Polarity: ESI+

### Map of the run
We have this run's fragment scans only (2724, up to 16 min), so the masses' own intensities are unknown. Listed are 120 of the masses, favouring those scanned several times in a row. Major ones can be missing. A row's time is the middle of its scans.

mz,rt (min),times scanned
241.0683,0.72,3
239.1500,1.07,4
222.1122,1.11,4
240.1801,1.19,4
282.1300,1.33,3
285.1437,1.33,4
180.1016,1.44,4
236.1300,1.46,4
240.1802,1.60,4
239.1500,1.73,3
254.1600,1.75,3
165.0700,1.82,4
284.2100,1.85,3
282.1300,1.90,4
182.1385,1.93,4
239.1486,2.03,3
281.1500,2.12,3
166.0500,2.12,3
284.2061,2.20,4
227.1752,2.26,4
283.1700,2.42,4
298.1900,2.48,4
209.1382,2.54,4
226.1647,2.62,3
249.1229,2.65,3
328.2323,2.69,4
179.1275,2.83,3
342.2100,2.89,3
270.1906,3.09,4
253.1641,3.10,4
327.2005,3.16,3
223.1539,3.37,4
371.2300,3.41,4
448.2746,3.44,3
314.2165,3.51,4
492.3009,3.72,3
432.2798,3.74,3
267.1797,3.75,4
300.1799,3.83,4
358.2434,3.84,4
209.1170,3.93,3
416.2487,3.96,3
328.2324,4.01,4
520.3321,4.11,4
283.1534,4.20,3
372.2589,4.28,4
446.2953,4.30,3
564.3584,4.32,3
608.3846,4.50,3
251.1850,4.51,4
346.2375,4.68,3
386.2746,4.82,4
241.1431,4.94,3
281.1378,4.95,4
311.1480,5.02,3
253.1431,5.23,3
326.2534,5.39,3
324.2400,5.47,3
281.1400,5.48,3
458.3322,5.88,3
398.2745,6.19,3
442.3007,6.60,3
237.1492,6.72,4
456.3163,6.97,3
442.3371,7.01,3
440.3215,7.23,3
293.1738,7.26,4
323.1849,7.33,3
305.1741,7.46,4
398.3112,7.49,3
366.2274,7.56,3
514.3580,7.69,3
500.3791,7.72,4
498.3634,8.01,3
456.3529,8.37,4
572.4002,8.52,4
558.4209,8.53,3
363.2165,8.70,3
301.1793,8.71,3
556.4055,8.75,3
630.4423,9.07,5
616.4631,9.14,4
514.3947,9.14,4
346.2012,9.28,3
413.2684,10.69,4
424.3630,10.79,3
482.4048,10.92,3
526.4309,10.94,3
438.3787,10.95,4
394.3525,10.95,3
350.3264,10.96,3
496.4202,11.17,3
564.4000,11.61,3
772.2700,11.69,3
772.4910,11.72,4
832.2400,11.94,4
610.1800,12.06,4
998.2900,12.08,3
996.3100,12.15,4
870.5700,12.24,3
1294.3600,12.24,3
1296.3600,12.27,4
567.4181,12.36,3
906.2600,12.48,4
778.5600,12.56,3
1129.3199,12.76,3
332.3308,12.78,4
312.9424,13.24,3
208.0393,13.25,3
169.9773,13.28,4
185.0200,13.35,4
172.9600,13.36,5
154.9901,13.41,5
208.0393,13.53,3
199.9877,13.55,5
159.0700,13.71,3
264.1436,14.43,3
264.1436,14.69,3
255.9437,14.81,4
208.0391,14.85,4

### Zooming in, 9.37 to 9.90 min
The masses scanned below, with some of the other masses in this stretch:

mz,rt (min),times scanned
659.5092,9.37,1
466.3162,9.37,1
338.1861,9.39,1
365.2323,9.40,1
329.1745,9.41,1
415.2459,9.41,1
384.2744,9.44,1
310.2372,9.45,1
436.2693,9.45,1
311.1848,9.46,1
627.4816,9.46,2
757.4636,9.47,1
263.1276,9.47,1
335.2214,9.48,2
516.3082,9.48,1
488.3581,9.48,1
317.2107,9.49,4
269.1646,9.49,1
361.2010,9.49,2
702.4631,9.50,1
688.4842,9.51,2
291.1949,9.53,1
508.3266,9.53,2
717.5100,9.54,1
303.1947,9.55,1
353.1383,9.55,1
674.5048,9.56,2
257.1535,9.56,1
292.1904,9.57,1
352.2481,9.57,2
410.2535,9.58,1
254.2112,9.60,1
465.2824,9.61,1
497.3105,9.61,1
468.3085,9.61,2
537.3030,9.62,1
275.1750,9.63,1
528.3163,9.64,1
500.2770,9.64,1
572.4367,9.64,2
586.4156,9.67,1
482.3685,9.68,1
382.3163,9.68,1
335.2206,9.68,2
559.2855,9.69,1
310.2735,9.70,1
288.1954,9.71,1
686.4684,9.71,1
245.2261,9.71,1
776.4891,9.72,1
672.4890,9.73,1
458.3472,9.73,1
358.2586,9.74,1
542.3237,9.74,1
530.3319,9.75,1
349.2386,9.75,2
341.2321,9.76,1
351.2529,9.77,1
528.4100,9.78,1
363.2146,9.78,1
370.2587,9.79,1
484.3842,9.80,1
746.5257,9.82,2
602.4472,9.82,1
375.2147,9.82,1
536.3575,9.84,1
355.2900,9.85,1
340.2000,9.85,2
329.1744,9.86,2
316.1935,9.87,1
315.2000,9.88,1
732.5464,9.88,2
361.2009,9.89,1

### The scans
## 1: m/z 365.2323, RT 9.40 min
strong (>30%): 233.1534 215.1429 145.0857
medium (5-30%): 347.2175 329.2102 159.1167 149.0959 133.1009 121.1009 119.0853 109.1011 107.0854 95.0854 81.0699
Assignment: Likely formula C21H32O5 ([M+H]+, ion C21H33O5+). (p = 0.82).
Assigned peaks: m/z 329.2102 C21H29O3+ loss of 2 H2O | m/z 233.1534 C15H21O2+ | m/z 215.1429 C15H19O+ | m/z 149.0959 C10H13O+ | m/z 119.0853 C9H11+ | m/z 109.1011 C8H13+ | m/z 107.0854 C8H11+ | m/z 95.0854 C7H11+ | m/z 81.0699 C6H9+

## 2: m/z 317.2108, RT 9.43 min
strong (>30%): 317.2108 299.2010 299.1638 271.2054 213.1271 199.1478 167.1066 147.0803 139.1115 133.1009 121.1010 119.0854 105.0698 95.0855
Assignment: Ion formula C20H29O3+; adduct and structure open. (p = 1.00).
Assigned peaks: m/z 317.2108 precursor | m/z 299.2010 C20H27O2+ loss of H2O | m/z 271.2054 C19H27O+ loss of CH2O2 | m/z 213.1271 C15H17O+ | m/z 199.1478 C15H19+ | m/z 167.1066 C10H15O2+ | m/z 147.0803 C10H11O+ | m/z 139.1115 C9H15O+ | m/z 119.0854 C9H11+ | m/z 105.0698 C8H9+ | m/z 95.0855 C7H11+

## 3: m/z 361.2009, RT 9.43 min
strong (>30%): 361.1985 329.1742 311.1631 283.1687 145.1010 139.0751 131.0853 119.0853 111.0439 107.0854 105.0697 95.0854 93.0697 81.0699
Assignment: Ion formula C21H29O5+; adduct and structure open. (p = 1.00).
Assigned peaks: m/z 361.1985 precursor | m/z 329.1742 C20H25O4+ loss of CH4O | m/z 311.1631 C20H23O3+ | m/z 283.1687 C19H23O2+ loss of C2H6O3 | m/z 139.0751 C8H11O2+ | m/z 131.0853 C10H11+ | m/z 119.0853 C9H11+ | m/z 111.0439 C6H7O2+ | m/z 107.0854 C8H11+ | m/z 105.0697 C8H9+ | m/z 95.0854 C7H11+ | m/z 93.0697 C7H9+ | m/z 81.0699 C6H9+

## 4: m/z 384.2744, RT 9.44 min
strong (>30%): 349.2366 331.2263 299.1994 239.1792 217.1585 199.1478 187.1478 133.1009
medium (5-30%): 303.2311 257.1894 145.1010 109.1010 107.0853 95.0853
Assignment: Likely formula C21H34O5 ([M+NH4]+, ion C21H38NO5+). (p = 0.99).
Assigned peaks: m/z 349.2366 C21H33O4+ loss of H2O + NH3 | m/z 331.2263 C21H31O3+ loss of 2 H2O + NH3 | m/z 303.2311 C20H31O2+ | m/z 299.1994 C20H27O2+ | m/z 257.1894 C18H25O+ | m/z 239.1792 C18H23+ | m/z 199.1478 C15H19+ | m/z 187.1478 C14H19+ | m/z 109.1010 C8H13+ | m/z 107.0853 C8H11+ | m/z 95.0853 C7H11+

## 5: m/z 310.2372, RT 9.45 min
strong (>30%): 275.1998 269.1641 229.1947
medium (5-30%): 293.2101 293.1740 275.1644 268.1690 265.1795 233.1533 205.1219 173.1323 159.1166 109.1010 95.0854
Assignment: Likely formula C18H28O3 ([M+NH4]+, ion C18H32NO3+). (p = 0.95).
Assigned peaks: m/z 293.2101 C18H29O3+ loss of NH3 | m/z 275.1998 C18H27O2+ loss of H2O + NH3 | m/z 265.1795 C16H25O3+ loss of C2H7N | m/z 233.1533 C15H21O2+ | m/z 229.1947 C17H25+ | m/z 109.1010 C8H13+ | m/z 95.0854 C7H11+

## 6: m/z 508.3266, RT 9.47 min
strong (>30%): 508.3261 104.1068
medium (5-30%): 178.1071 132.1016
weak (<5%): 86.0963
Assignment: [M+H]+ of C28H45NO7; probably CCC=CCC=CCC=CCC=CCC=CCC(=O)OCC(O)COC(OCC[N+](C)(C)C)C(=O)[O-] or a near isomer. (p = 0.71).
Assigned peaks: m/z 508.3261 precursor | m/z 178.1071 C7H16NO4+ | m/z 132.1016 C6H14NO2+ | m/z 104.1068 C5H14NO+ | m/z 86.0963 C5H12N+

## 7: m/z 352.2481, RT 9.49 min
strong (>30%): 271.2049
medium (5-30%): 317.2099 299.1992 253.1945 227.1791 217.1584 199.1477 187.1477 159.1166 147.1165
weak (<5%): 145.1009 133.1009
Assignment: Likely formula C20H30O4 ([M+NH4]+, ion C20H34NO4+). (p = 0.95).
Assigned peaks: m/z 317.2099 C20H29O3+ loss of H2O + NH3 | m/z 299.1992 C20H27O2+ loss of 2 H2O + NH3 | m/z 271.2049 C19H27O+ | m/z 253.1945 C19H25+ | m/z 227.1791 C17H23+ | m/z 217.1584 C15H21O+ | m/z 187.1477 C14H19+
Possible structures for C20H30O4 [M+NH4]+ (probability): CC12CCC3(C1)C(=O)CC1C(C)(C(=O)O)CCCC1(C)C3C(O)C2 6% | CC12CCOC1C1C(=O)CC3C(C)(C(=O)O)CCCC3(C)C1CC2 5% | none of these 89%

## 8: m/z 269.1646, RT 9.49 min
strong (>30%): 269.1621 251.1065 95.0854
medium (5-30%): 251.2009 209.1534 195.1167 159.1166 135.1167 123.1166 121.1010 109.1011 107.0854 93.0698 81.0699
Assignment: Fragments with one fitting formula: 135.1167 C10H15+, 123.1166 C9H15+, 109.1011 C8H13+, 107.0854 C8H11+, 95.0854 C7H11+, 93.0698 C7H9+, 81.0699 C6H9+.

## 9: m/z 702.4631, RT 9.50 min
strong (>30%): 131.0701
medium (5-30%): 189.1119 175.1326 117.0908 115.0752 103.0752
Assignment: Likely formula C33H64O14 ([M+NH4]+, ion C33H68NO14+). (p = 0.89). Class: Carboxylic acids and derivatives.
Assigned peaks: m/z 189.1119 C9H17O4+ | m/z 175.1326 C9H19O3+ | m/z 131.0701 C6H11O3+ | m/z 117.0908 C6H13O2+ | m/z 115.0752 C6H11O2+ | m/z 103.0752 C5H11O2+

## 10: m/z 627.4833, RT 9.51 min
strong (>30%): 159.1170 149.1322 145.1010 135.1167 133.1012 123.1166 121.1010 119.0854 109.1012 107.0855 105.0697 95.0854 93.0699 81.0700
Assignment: Likely formula C36H66O8 ([M+H]+, ion C36H67O8+). (p = 0.83).
Assigned peaks: m/z 149.1322 C11H17+ | m/z 135.1167 C10H15+ | m/z 123.1166 C9H15+ | m/z 119.0854 C9H11+ | m/z 109.1012 C8H13+ | m/z 107.0855 C8H11+ | m/z 105.0697 C8H9+ | m/z 95.0854 C7H11+ | m/z 93.0699 C7H9+ | m/z 81.0700 C6H9+

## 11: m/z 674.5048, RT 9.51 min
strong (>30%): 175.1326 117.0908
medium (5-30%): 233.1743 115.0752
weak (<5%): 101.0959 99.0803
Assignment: [M+NH4]+ of C33H68O12, probably PPG (11), CC(O)COC(C)COC(C)COC(C)COC(C)COC(C)COC(C)COC(C)COC(C)COC(C)COC(C)CO. (p = 0.71). Class: Organooxygen compounds.
Assigned peaks: m/z 233.1743 C12H25O4+ | m/z 175.1326 C9H19O3+ | m/z 117.0908 C6H13O2+ | m/z 115.0752 C6H11O2+ | m/z 101.0959 C6H13O+ | m/z 99.0803 C6H11O+
Possible structures for C33H68O12 [M+NH4]+ (probability): PPG (11), CC(O)COC(C)COC(C)COC(C)COC(C)COC(C)COC(C)COC(C)COC(C)COC(C)COC(C)CO 71% | none of these 29%

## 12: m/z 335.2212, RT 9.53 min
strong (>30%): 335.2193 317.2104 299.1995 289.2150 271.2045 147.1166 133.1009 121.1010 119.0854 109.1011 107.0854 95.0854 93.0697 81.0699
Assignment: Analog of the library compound (CC1=C(CCC(C)CC(=O)O)C2(C)CCCC(C)(C)C2C(=O)C1); mass difference +13.9793, +O -H2. Ion C20H31O4+, neutral C20H30O4. Probably CH2 oxidized to a carbonyl; the site is not known. Treat the relationship as a lead only.
Assigned peaks: m/z 335.2193 precursor | m/z 317.2104 C20H29O3+ loss of H2O | m/z 299.1995 C20H27O2+ loss of 2 H2O | m/z 289.2150 C19H29O2+ loss of CH2O2 | m/z 271.2045 C19H27O+ loss of CH2O2 + H2O | m/z 119.0854 C9H11+ | m/z 109.1011 C8H13+ | m/z 107.0854 C8H11+ | m/z 95.0854 C7H11+ | m/z 93.0697 C7H9+ | m/z 81.0699 C6H9+

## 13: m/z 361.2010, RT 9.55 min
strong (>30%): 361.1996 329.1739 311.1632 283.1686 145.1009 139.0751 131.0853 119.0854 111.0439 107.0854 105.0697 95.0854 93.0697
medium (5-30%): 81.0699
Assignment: Ion formula C21H29O5+; adduct and structure open. (p = 1.00).
Assigned peaks: m/z 361.1996 precursor | m/z 329.1739 C20H25O4+ loss of CH4O | m/z 311.1632 C20H23O3+ | m/z 283.1686 C19H23O2+ loss of C2H6O3 | m/z 139.0751 C8H11O2+ | m/z 131.0853 C10H11+ | m/z 119.0854 C9H11+ | m/z 111.0439 C6H7O2+ | m/z 107.0854 C8H11+ | m/z 105.0697 C8H9+ | m/z 95.0854 C7H11+ | m/z 93.0697 C7H9+ | m/z 81.0699 C6H9+

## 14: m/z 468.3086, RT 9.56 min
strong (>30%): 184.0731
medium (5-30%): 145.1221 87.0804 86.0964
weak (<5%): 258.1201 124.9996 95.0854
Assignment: Ion formula C22H47NO7P+; adduct and structure open. (p = 1.00). Class: Glycerophospholipids.
Assigned peaks: m/z 184.0731 C5H15NO4P+ | m/z 145.1221 C8H17O2+ | m/z 124.9996 C2H6O4P+ | m/z 95.0854 C7H11+ | m/z 87.0804 C5H11O+ | m/z 86.0964 C5H12N+

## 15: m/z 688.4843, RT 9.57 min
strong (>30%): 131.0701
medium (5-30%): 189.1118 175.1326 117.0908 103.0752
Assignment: Likely formula C33H66O13 ([M+NH4]+, ion C33H70NO13+). (p = 0.98).
Assigned peaks: m/z 189.1118 C9H17O4+ | m/z 175.1326 C9H19O3+ | m/z 131.0701 C6H11O3+ | m/z 117.0908 C6H13O2+ | m/z 103.0752 C5H11O2+
Possible structures for C33H66O13 [M+NH4]+ (probability): CC(O)COC(C)COC(C)COC(C)COC(C)COC(C)COC(C)COC(C)COC(C)COC(C)COC(C)C(=O)O (in silico) 12% | CC(O)COC(C)COC(C)COC(C)COC(C)COC(C)COC(C)COC(C)COC(C)COC(C)COCCC(=O)O 6% | none of these 82%

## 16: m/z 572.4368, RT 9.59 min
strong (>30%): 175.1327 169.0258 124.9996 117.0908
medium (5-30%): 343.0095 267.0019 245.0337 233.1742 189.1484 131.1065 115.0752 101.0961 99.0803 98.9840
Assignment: Likely formula C28H58O10 ([M+NH4]+, ion C28H62NO10+). A better scan would help confirm this. (p = 0.87).
Assigned peaks: m/z 233.1742 C12H25O4+ | m/z 189.1484 C10H21O3+ | m/z 175.1327 C9H19O3+ | m/z 131.1065 C7H15O2+ | m/z 117.0908 C6H13O2+ | m/z 115.0752 C6H11O2+ | m/z 101.0961 C6H13O+ | m/z 99.0803 C6H11O+
Possible structures for C28H58O10 [M+NH4]+ (probability): COCC(C)OCC(C)OCC(C)OCC(C)OCC(C)OCC(C)OCC(C)OCC(C)OCC(C)O 20% | COC(C)COC(C)COC(C)COC(C)COC(C)COC(C)COC(C)COC(C)COC(C)CO 7% | none of these 73%

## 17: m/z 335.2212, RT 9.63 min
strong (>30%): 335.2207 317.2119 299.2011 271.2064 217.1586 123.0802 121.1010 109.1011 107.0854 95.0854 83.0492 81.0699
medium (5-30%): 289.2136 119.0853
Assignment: Ion formula C20H31O4+; adduct and structure open. (p = 1.00).
Assigned peaks: m/z 335.2207 precursor | m/z 299.2011 C20H27O2+ loss of 2 H2O | m/z 217.1586 C15H21O+ | m/z 123.0802 C8H11O+ | m/z 119.0853 C9H11+ | m/z 109.1011 C8H13+ | m/z 107.0854 C8H11+ | m/z 95.0854 C7H11+ | m/z 83.0492 C5H7O+ | m/z 81.0699 C6H9+

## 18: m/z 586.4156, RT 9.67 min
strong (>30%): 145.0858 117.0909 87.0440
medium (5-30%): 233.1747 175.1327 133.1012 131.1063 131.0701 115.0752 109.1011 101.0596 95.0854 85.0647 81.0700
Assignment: Likely formula C28H56O11 ([M+NH4]+, ion C28H60NO11+). (p = 0.82).
Assigned peaks: m/z 233.1747 C12H25O4+ | m/z 175.1327 C9H19O3+ | m/z 131.1063 C7H15O2+ | m/z 131.0701 C6H11O3+ | m/z 117.0909 C6H13O2+ | m/z 115.0752 C6H11O2+ | m/z 109.1011 C8H13+ | m/z 101.0596 C5H9O2+ | m/z 95.0854 C7H11+ | m/z 87.0440 C4H7O2+ | m/z 85.0647 C5H9O+ | m/z 81.0700 C6H9+

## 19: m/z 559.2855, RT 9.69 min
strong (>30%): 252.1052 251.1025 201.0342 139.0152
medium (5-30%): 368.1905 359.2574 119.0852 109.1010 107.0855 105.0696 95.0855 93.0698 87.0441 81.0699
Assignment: Tentative composition C28H48O7PS+. A better scan would help confirm this. (p = 0.82).
Assigned peaks: m/z 359.2574 C23H35O3+ | m/z 201.0342 C5H14O4PS+ | m/z 139.0152 C3H8O4P+ | m/z 119.0852 C9H11+ | m/z 109.1010 C8H13+ | m/z 107.0855 C8H11+ | m/z 105.0696 C8H9+ | m/z 95.0855 C7H11+ | m/z 93.0698 C7H9+ | m/z 87.0441 C4H7O2+ | m/z 81.0699 C6H9+

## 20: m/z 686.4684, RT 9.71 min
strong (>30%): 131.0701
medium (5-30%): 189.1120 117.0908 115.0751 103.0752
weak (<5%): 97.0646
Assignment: Likely formula C33H64O13 ([M+NH4]+, ion C33H68NO13+). (p = 0.75).
Assigned peaks: m/z 189.1120 C9H17O4+ | m/z 131.0701 C6H11O3+ | m/z 117.0908 C6H13O2+ | m/z 115.0751 C6H11O2+ | m/z 103.0752 C5H11O2+ | m/z 97.0646 C6H9O+

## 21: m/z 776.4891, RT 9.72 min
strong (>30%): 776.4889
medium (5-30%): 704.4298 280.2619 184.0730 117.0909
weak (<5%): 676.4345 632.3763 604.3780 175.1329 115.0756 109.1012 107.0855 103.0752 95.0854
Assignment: Fragments with one fitting formula: 117.0909 C6H13O2+, 115.0756 C6H11O2+, 109.1012 C8H13+, 107.0855 C8H11+, 103.0752 C5H11O2+, 95.0854 C7H11+.

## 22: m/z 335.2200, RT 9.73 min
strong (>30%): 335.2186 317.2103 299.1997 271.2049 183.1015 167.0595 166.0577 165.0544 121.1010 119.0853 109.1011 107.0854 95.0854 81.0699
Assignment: Precursor loses H2O to 317.2103, 2 H2O to 299.1997, CH2O2 + H2O to 271.2049. Fragments with one fitting formula: 119.0853 C9H11+, 109.1011 C8H13+, 107.0854 C8H11+, 95.0854 C7H11+, 81.0699 C6H9+.

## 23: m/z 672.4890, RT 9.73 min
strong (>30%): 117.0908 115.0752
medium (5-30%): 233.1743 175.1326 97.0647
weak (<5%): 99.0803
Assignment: Likely formula C33H66O12 ([M+NH4]+, ion C33H70NO12+). (p = 0.85).
Assigned peaks: m/z 233.1743 C12H25O4+ | m/z 175.1326 C9H19O3+ | m/z 117.0908 C6H13O2+ | m/z 115.0752 C6H11O2+ | m/z 99.0803 C6H11O+ | m/z 97.0647 C6H9O+
Possible structures for C33H66O12 [M+NH4]+ (probability): CC(O)COC(C)COC(C)COC(C)COC(C)COC(C)COC(C)COC(C)COC(C)COC(C)COCC1CO1 (in silico) 13% | none of these 87%

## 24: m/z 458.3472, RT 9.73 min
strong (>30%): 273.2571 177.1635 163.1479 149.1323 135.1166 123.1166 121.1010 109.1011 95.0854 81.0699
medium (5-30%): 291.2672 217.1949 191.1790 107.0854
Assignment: Tentative composition C25H48NO6+. The call may need more than this one scan. (p = 0.61).
Assigned peaks: m/z 291.2672 C20H35O+ | m/z 217.1949 C16H25+ | m/z 191.1790 C14H23+ | m/z 177.1635 C13H21+ | m/z 163.1479 C12H19+ | m/z 149.1323 C11H17+ | m/z 135.1166 C10H15+ | m/z 123.1166 C9H15+ | m/z 109.1011 C8H13+ | m/z 107.0854 C8H11+ | m/z 95.0854 C7H11+ | m/z 81.0699 C6H9+
Possible structures for C25H44O6 [M+NH4]+ (probability): CCCCCCC(C)(C)c1ccc(OCCOCCOCCOCCOCCO)cc1 8% | CCCCCCCCCc1ccc(OCCOCCOCCOCCOCCO)cc1 7% | none of these 85%

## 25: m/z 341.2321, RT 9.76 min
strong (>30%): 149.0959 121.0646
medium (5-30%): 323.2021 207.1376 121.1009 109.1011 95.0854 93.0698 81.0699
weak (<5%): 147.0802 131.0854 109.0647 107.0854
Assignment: Tentative composition C19H33O5+. (p = 0.69).
Assigned peaks: m/z 207.1376 C13H19O2+ | m/z 149.0959 C10H13O+ | m/z 147.0802 C10H11O+ | m/z 131.0854 C10H11+ | m/z 121.0646 C8H9O+ | m/z 109.1011 C8H13+ | m/z 109.0647 C7H9O+ | m/z 107.0854 C8H11+ | m/z 95.0854 C7H11+ | m/z 93.0698 C7H9+ | m/z 81.0699 C6H9+

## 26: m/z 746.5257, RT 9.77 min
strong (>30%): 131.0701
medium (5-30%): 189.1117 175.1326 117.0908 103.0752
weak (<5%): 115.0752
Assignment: Likely formula C36H72O14 ([M+NH4]+, ion C36H76NO14+). (p = 0.74).
Assigned peaks: m/z 189.1117 C9H17O4+ | m/z 175.1326 C9H19O3+ | m/z 131.0701 C6H11O3+ | m/z 117.0908 C6H13O2+ | m/z 115.0752 C6H11O2+ | m/z 103.0752 C5H11O2+
Possible structures for C36H72O14 [M+NH4]+ (probability): CC(O)COC(C)COC(C)COC(C)COC(C)COC(C)COC(C)COC(C)COC(C)COC(C)COC(C)COC(C)C(=O)O (in silico) 10% | CC(O)COC(C)COC(C)COC(C)COC(C)COC(C)COC(C)COC(C)COC(C)COC(C)COC(C)COCCC(=O)O 5% | none of these 85%

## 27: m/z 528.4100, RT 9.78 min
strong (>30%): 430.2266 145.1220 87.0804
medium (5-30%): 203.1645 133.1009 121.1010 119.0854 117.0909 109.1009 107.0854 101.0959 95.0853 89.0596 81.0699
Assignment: [M+NH4]+ of C26H54O9; a weak lead is CCOCC(C)OCC(C)OCC(C)OCC(C)OCC(C)OCC(C)OCC(C)OCC(C)O or something close to it. (p = 0.51). Class: Organooxygen compounds.
Assigned peaks: m/z 203.1645 C11H23O3+ | m/z 145.1220 C8H17O2+ | m/z 119.0854 C9H11+ | m/z 117.0909 C6H13O2+ | m/z 109.1009 C8H13+ | m/z 107.0854 C8H11+ | m/z 101.0959 C6H13O+ | m/z 95.0853 C7H11+ | m/z 89.0596 C4H9O2+ | m/z 87.0804 C5H11O+ | m/z 81.0699 C6H9+
Possible structures for C26H54O9 [M+NH4]+ (probability): CCOCC(C)OCC(C)OCC(C)OCC(C)OCC(C)OCC(C)OCC(C)OCC(C)O 34% | CCOC(C)COC(C)COC(C)COC(C)COC(C)COC(C)COC(C)COC(C)CO 11% | CCC(C)C(O)OCCCOCCCOCCCOCCCOCCCOCCCOCCCO 4% | none of these 51%

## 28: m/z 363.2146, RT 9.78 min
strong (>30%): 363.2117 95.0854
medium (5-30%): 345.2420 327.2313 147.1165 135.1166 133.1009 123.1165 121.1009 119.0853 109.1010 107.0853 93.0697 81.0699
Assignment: Fragments with one fitting formula: 135.1166 C10H15+, 123.1165 C9H15+, 119.0853 C9H11+, 109.1010 C8H13+, 107.0853 C8H11+, 95.0854 C7H11+, 93.0697 C7H9+, 81.0699 C6H9+.

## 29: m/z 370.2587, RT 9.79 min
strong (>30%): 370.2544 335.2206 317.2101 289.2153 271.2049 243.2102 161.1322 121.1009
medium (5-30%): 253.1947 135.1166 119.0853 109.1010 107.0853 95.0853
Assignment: Likely formula C20H32O5 ([M+NH4]+, ion C20H36NO5+). (p = 0.99).
Assigned peaks: m/z 370.2544 precursor | m/z 335.2206 C20H31O4+ loss of H2O + NH3 | m/z 317.2101 C20H29O3+ loss of 2 H2O + NH3 | m/z 289.2153 C19H29O2+ | m/z 271.2049 C19H27O+ | m/z 253.1947 C19H25+ | m/z 243.2102 C18H27+ | m/z 161.1322 C12H17+ | m/z 135.1166 C10H15+ | m/z 119.0853 C9H11+ | m/z 109.1010 C8H13+ | m/z 107.0853 C8H11+ | m/z 95.0853 C7H11+

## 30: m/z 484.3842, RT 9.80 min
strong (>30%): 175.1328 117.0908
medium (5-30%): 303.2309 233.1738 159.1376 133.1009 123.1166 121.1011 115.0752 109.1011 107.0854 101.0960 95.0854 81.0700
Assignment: Fragments with one fitting formula: 159.1376 C9H19O2+, 123.1166 C9H15+, 117.0908 C6H13O2+, 115.0752 C6H11O2+, 109.1011 C8H13+, 107.0854 C8H11+, 101.0960 C6H13O+, 95.0854 C7H11+, 81.0700 C6H9+.

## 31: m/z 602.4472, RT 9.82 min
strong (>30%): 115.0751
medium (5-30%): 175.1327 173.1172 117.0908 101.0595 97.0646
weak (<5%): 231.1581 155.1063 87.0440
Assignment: Tentative composition C29H64NO11+. (p = 0.71).
Assigned peaks: m/z 231.1581 C12H23O4+ | m/z 175.1327 C9H19O3+ | m/z 173.1172 C9H17O3+ | m/z 155.1063 C9H15O2+ | m/z 117.0908 C6H13O2+ | m/z 115.0751 C6H11O2+ | m/z 101.0595 C5H9O2+ | m/z 97.0646 C6H9O+ | m/z 87.0440 C4H7O2+
Possible structures for C29H60O11 [M+NH4]+ (probability): CC(O)COC(C)COC(C)COC(C)COC(C)COC(C)COC(C)COC(C)COC(C)COCCO (in silico) 6% | CC(CO)OCC(C)OCC(C)OCC(C)OCC(C)OCC(C)OCC(C)OCC(C)OCC(C)OCCO (in silico) 5% | CCOCC(O)COC(C)COC(C)COC(C)COC(C)COC(C)COC(C)COC(C)COC(C)CO 4% | CC(O)COC(C)COC(C)COC(C)COC(C)COC(C)COC(C)COC(C)COC(C)COC(C)O (in silico) 3% | none of these 82%

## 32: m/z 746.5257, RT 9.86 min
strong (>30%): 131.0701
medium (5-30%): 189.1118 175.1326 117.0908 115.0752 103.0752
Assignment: Likely formula C36H72O14 ([M+NH4]+, ion C36H76NO14+). (p = 0.74).
Assigned peaks: m/z 189.1118 C9H17O4+ | m/z 175.1326 C9H19O3+ | m/z 131.0701 C6H11O3+ | m/z 117.0908 C6H13O2+ | m/z 115.0752 C6H11O2+ | m/z 103.0752 C5H11O2+
Possible structures for C36H72O14 [M+NH4]+ (probability): CC(O)COC(C)COC(C)COC(C)COC(C)COC(C)COC(C)COC(C)COC(C)COC(C)COC(C)COC(C)C(=O)O (in silico) 10% | CC(O)COC(C)COC(C)COC(C)COC(C)COC(C)COC(C)COC(C)COC(C)COC(C)COC(C)COCCC(=O)O 5% | none of these 85%

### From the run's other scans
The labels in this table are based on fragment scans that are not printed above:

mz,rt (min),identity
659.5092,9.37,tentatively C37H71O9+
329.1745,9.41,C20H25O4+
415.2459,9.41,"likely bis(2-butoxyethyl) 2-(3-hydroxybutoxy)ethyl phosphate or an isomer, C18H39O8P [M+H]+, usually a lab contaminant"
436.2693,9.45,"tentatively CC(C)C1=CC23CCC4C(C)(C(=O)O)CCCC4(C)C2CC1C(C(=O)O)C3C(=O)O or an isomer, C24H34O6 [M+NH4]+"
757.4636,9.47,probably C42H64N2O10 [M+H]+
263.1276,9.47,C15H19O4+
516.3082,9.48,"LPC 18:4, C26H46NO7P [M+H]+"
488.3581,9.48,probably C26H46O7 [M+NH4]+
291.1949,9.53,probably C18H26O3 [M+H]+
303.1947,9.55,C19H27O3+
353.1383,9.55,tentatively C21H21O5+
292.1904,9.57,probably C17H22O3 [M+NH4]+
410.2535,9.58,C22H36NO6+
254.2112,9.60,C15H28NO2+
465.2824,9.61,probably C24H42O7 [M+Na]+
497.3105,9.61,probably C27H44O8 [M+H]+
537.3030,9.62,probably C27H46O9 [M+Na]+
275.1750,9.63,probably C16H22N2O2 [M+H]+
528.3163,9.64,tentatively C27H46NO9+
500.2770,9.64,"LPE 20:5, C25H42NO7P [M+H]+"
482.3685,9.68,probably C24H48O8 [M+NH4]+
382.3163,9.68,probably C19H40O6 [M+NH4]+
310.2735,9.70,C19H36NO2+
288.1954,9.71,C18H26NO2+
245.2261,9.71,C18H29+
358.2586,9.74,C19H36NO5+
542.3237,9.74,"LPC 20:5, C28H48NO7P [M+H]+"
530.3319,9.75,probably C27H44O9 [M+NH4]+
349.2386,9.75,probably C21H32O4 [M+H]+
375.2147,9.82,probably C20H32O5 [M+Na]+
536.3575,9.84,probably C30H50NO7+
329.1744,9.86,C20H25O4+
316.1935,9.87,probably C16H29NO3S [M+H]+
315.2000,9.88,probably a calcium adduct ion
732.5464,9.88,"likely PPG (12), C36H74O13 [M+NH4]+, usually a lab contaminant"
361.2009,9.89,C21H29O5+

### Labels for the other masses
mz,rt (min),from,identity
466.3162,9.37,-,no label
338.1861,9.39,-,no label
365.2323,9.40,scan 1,probably C21H32O5 [M+H]+
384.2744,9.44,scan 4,probably C21H34O5 [M+NH4]+
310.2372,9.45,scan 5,probably C18H28O3 [M+NH4]+
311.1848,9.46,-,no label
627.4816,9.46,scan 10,probably C36H66O8 [M+H]+
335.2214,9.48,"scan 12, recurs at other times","C20H31O4+ (perhaps background, or a peak's tail)"
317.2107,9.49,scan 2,C20H29O3+
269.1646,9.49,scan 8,no label
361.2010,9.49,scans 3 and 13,C21H29O5+
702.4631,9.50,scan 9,probably C33H64O14 [M+NH4]+
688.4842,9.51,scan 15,probably C33H66O13 [M+NH4]+
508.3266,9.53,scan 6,"likely CCC=CCC=CCC=CCC=CCC=CCC(=O)OCC(O)COC(OCC[N+](C)(C)C)C(=O)[O-] or an isomer, C28H45NO7 [M+H]+"
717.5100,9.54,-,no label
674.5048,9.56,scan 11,"likely PPG (11), C33H68O12 [M+NH4]+, usually a lab contaminant"
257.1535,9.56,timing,probably [M+H-H2O]+ of the molecule that gives 292.1904 (C17H22O3)
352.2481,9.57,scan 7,probably C20H30O4 [M+NH4]+
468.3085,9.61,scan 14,C22H47NO7P+
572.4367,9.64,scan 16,"probably C28H58O10 [M+NH4]+, in a PEG-type series, so probably a contaminant"
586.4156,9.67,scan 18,probably C28H56O11 [M+NH4]+
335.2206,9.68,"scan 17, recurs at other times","C20H31O4+ (perhaps background, or a peak's tail)"
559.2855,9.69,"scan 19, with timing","tentatively C28H48O7PS+, though it may just be [M+2Na-H]+ of the molecule that gives 537.3030 (C27H46O9)"
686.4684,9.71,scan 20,probably C33H64O13 [M+NH4]+
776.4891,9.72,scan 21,no label
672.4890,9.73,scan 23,probably C33H66O12 [M+NH4]+
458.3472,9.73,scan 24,tentatively C25H48NO6+
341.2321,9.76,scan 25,tentatively C19H33O5+
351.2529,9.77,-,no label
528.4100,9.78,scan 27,"tentatively CCOCC(C)OCC(C)OCC(C)OCC(C)OCC(C)OCC(C)OCC(C)OCC(C)O or an isomer, C26H54O9 [M+NH4]+, usually a lab contaminant"
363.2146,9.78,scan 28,no label
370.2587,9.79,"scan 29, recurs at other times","probably C20H32O5 [M+NH4]+ (perhaps background, or a peak's tail)"
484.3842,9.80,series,"likely an ethoxylated polymer, one of a series with steps of C2H4O"
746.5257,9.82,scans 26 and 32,probably C36H72O14 [M+NH4]+
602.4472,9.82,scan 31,tentatively C29H64NO11+
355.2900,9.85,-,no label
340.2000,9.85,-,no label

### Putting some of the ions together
- At 9.57 min, 2 masses probably come from one molecule, C17H22O3: 292.1904 [M+NH4]+ and 257.1535 [M+H-H2O]+.